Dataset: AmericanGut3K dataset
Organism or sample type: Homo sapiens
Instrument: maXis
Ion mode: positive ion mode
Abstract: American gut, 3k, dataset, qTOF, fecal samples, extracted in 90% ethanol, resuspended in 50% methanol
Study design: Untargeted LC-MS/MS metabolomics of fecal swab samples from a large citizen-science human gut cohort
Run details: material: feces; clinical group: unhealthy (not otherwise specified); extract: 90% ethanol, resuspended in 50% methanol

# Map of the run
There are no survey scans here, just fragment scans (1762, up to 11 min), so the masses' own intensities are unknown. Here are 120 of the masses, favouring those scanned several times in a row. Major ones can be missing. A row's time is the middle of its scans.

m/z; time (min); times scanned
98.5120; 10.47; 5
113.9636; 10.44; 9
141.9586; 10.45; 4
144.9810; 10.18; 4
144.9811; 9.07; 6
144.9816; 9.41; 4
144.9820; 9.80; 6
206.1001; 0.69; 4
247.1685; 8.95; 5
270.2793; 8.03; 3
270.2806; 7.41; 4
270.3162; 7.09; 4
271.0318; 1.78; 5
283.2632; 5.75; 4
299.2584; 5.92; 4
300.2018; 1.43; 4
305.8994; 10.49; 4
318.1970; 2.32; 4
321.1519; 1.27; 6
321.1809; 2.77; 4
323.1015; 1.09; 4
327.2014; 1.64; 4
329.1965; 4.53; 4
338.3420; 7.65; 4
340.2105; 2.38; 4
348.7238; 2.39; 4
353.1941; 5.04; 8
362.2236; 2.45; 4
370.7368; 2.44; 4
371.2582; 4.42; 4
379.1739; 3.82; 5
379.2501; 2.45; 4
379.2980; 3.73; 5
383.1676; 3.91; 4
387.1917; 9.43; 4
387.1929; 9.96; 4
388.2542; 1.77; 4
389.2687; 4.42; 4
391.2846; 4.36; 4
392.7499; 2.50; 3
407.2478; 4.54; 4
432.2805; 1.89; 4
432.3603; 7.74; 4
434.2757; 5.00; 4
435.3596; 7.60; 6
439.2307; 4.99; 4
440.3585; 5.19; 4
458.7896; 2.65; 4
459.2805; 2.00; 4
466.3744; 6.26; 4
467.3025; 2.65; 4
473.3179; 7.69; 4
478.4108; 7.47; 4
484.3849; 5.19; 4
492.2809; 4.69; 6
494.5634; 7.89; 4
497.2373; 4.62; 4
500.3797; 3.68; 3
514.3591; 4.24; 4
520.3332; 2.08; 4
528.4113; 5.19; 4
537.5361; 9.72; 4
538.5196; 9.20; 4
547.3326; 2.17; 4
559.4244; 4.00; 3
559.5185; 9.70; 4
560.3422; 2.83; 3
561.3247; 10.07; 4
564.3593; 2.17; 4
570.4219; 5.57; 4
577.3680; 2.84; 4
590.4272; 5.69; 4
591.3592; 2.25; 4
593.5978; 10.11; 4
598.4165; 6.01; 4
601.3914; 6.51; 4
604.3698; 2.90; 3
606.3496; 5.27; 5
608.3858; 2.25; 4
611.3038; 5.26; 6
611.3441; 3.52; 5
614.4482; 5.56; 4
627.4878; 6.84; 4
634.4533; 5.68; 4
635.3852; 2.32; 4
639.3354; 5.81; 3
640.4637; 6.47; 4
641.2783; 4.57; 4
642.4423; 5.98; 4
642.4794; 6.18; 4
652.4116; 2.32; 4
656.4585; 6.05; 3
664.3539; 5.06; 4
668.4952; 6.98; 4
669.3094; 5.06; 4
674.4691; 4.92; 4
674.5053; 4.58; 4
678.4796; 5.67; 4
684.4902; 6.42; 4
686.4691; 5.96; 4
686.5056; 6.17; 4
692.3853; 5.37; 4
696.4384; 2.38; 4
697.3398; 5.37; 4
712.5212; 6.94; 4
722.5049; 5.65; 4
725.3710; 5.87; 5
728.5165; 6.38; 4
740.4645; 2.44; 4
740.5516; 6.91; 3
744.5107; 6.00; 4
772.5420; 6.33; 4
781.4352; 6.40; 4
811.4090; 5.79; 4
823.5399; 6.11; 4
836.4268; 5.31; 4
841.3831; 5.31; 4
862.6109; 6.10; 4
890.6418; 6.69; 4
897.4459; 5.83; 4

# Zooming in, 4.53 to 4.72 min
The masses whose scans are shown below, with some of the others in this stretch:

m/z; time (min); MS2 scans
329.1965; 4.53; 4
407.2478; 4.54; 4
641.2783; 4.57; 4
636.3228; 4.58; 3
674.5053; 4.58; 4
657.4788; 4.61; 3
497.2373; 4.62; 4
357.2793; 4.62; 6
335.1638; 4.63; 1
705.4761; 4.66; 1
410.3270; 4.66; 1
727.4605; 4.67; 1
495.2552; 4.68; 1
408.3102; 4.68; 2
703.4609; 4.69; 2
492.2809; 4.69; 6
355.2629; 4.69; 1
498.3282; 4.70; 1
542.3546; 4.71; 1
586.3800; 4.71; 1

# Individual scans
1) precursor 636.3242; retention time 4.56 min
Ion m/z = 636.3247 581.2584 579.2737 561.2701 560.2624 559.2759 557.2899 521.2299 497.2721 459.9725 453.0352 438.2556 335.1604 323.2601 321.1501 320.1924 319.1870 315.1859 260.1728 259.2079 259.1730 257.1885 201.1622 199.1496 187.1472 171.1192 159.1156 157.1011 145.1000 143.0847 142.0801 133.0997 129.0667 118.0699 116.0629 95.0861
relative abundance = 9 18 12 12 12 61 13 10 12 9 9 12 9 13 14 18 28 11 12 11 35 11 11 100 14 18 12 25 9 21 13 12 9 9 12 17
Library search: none. No formula scored well. Small ions: 157.1011 C12H13+, 143.0847 C11H11+, 95.0861 C7H11+.

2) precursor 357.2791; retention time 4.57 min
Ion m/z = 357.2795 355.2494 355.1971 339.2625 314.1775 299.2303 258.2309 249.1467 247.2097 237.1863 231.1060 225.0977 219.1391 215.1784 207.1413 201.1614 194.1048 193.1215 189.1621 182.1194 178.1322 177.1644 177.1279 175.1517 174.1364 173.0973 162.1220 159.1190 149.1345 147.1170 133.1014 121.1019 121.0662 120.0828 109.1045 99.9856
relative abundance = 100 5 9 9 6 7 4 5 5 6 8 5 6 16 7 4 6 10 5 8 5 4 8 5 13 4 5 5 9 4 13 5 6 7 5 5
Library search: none. No formula scored well. Small ions: 147.1170 C11H15+, 121.1019 C9H13+.

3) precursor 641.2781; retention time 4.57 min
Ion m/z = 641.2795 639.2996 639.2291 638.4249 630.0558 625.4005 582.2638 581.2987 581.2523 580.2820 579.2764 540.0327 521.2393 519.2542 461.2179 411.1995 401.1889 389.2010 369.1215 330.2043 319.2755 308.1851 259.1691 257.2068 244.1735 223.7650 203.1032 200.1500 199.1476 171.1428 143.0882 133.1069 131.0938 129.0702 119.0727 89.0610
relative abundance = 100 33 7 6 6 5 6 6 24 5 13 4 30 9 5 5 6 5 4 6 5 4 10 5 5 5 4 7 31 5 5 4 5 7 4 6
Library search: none. No formula scored well. Small ions: 129.0702 C10H9+.

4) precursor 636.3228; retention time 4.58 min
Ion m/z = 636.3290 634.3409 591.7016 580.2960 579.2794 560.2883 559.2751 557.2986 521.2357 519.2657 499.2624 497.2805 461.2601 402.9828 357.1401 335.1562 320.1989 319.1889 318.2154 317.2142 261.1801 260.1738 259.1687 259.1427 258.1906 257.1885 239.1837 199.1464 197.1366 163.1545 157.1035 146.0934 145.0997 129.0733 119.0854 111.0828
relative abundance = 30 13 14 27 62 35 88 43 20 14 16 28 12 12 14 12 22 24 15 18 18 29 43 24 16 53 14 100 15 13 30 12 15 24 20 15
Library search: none. No formula scored well. Small ions: 163.1545 C6H19N4O+, 119.0854 C9H11+.

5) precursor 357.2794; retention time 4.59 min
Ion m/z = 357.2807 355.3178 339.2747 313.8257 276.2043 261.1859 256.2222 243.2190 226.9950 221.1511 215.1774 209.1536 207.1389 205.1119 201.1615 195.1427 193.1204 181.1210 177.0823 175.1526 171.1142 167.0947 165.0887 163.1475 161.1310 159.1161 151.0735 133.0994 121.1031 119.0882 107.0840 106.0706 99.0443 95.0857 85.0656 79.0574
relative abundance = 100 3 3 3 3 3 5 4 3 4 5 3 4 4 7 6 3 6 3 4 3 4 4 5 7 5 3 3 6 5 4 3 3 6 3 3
The ion is C24H37O2+. This scan alone may not settle the call.

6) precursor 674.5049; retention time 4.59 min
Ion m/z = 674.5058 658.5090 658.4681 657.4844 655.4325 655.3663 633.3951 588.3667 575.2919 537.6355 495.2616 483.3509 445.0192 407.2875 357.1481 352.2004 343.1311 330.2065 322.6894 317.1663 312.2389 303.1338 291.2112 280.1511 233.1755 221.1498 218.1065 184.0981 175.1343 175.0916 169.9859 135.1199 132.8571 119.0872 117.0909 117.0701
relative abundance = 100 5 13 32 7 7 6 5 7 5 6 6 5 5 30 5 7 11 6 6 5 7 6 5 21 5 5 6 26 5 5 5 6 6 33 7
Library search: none. No formula scored well. Small ions: 117.0701 C9H9+.

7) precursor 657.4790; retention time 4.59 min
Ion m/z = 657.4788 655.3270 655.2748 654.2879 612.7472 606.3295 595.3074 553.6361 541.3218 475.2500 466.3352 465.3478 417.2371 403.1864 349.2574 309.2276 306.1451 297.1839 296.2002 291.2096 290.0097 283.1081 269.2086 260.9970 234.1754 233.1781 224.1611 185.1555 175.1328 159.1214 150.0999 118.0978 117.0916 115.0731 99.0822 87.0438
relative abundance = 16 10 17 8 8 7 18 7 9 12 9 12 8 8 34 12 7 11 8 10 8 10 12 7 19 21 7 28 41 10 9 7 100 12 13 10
Tentatively PPG (11), CC(O)COC(C)COC(C)COC(C)COC(C)COC(C)COC(C)COC(C)COC(C)COC(C)COC(C)CO or a related isomer (C33H68O12, [M+H]+). Class: Organooxygen compounds.
Assigned peaks:
m/z 87.0438 C4H7O2+
m/z 117.0916 C6H13O2+
m/z 175.1328 C9H19O3+
m/z 291.2096 C22H27+
m/z 297.1839 C20H25O2+
m/z 309.2276 C15H33O6+
m/z 349.2574 C18H37O6+
m/z 657.4788 C33H69O12+ precursor
Ranked candidates for C33H68O12 [M+H]+:
PPG (11), CC(O)COC(C)COC(C)COC(C)COC(C)COC(C)COC(C)COC(C)COC(C)COC(C)COC(C)CO 0.43
something else 0.57

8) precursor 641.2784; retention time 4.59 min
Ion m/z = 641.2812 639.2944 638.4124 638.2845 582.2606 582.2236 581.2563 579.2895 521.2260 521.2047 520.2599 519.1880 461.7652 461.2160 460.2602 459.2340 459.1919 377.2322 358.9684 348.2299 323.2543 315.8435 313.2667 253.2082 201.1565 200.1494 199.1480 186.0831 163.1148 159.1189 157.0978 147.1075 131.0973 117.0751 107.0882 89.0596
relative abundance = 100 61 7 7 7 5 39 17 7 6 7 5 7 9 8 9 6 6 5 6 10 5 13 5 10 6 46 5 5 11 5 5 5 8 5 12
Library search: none. No formula scored well. Mass differences fit C2H4O2 to 581.2563, C6H12O6 to 461.2160. Small ions: 89.0596 C4H9O2+.

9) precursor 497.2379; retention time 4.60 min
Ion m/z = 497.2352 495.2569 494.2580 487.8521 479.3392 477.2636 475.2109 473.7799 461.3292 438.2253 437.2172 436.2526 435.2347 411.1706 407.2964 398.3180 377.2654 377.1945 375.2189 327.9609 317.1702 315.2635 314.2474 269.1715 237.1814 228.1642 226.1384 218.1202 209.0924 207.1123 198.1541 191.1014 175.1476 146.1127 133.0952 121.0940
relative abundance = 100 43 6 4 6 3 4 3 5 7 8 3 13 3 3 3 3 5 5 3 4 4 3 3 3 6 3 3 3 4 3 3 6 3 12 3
Ion formula probably C23H38NaO10+. Another ion of the same compound would help confirm this.

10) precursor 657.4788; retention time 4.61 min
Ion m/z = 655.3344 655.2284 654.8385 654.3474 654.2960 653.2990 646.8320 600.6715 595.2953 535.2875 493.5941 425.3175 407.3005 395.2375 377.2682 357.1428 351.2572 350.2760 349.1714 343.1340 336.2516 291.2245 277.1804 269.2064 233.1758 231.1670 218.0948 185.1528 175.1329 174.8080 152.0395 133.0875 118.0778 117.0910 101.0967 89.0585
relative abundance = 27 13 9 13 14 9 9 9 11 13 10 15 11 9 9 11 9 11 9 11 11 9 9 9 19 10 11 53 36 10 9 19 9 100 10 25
Ion formula probably C33H69O12+. This scan alone may not settle the call.

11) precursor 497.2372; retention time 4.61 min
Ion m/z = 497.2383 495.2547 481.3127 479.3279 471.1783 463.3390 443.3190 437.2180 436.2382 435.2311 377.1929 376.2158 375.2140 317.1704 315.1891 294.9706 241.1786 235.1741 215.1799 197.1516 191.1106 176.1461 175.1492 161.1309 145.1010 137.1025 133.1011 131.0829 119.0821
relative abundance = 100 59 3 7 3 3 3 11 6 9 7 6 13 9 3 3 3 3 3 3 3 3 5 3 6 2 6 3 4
Ion formula probably C23H38NaO10+. Another ion of the same compound would help confirm this.

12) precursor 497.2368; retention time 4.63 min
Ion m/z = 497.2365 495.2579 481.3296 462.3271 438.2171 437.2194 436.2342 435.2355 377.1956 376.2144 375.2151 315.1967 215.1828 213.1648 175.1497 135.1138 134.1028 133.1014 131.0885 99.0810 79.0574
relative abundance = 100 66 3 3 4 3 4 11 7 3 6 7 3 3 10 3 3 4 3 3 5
The ion is C23H38NaO10+. Another ion of the same compound would help confirm this.

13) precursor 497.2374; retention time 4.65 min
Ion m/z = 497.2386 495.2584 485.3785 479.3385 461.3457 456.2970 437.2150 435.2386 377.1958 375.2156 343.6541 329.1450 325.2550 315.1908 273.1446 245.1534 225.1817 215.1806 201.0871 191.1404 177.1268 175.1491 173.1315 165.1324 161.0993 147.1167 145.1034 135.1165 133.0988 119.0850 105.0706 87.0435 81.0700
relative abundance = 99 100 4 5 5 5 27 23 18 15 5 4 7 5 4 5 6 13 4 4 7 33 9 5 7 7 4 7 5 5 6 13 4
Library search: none. No formula scored well. Mass differences fit C2H4O2 to 437.2150. Small ions: 173.1315 C13H17+, 147.1167 C11H15+, 135.1165 C10H15+, 119.0850 C9H11+, 105.0706 C8H9+, 87.0435 C4H7O2+.

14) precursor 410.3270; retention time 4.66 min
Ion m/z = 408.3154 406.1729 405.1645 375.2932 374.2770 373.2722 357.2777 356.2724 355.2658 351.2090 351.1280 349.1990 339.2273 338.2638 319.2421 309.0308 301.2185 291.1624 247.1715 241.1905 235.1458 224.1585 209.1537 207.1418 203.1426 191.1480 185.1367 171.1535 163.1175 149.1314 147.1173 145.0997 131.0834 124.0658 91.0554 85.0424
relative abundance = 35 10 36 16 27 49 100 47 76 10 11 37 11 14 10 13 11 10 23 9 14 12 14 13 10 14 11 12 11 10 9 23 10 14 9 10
The ion is C24H44NO4+. Some main peaks are unassigned, so the spectrum may be mixed.

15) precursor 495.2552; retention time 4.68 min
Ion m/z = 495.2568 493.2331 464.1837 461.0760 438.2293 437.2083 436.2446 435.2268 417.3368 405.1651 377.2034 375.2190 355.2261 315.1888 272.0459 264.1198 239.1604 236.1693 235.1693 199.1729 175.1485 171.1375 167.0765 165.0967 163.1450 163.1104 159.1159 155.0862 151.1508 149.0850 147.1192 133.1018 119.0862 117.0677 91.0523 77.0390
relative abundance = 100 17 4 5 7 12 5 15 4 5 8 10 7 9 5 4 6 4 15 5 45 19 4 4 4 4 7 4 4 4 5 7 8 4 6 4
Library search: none. No formula scored well. Small ions: 159.1159 C12H15+, 155.0862 C12H11+, 119.0862 C9H11+, 77.0390 C6H5+.

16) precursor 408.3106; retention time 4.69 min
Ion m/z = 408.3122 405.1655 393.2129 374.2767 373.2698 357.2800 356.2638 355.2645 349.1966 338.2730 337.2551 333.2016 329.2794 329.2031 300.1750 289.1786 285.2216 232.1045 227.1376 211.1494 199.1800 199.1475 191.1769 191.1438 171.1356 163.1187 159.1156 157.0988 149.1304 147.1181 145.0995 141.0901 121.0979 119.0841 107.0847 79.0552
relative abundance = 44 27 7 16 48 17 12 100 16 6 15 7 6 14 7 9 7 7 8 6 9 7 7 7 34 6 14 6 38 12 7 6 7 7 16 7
Ion formula probably C24H42NO4+. Another ion of the same compound would help confirm this.

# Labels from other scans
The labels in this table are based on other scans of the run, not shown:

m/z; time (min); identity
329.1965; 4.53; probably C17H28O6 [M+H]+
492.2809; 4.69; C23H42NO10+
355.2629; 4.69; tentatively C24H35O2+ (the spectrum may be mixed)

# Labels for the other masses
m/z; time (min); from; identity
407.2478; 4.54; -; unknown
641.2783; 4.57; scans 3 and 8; unknown
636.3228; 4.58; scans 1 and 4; unknown
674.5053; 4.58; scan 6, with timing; probably [M+NH4]+ of the molecule that gives 657.4788 (tentatively PPG (11) or an isomer), usually a lab contaminant
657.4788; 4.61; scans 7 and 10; tentatively PPG (11) or an isomer, C33H68O12 [M+H]+, usually a lab contaminant
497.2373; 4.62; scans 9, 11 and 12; tentatively C23H38NaO10+
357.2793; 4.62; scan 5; probably C24H37O2+
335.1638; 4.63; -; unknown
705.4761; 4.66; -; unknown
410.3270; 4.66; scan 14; probably C24H44NO4+ (the spectrum may be mixed)
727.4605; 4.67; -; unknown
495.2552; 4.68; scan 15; unknown
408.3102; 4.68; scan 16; tentatively C24H42NO4+
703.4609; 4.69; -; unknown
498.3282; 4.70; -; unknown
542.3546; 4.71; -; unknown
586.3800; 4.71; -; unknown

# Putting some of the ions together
- At 4.61 min, 2 masses probably come from one molecule, tentatively PPG (11) or an isomer (C33H68O12), usually a lab contaminant: 657.4788 [M+H]+ and 674.5053 [M+NH4]+.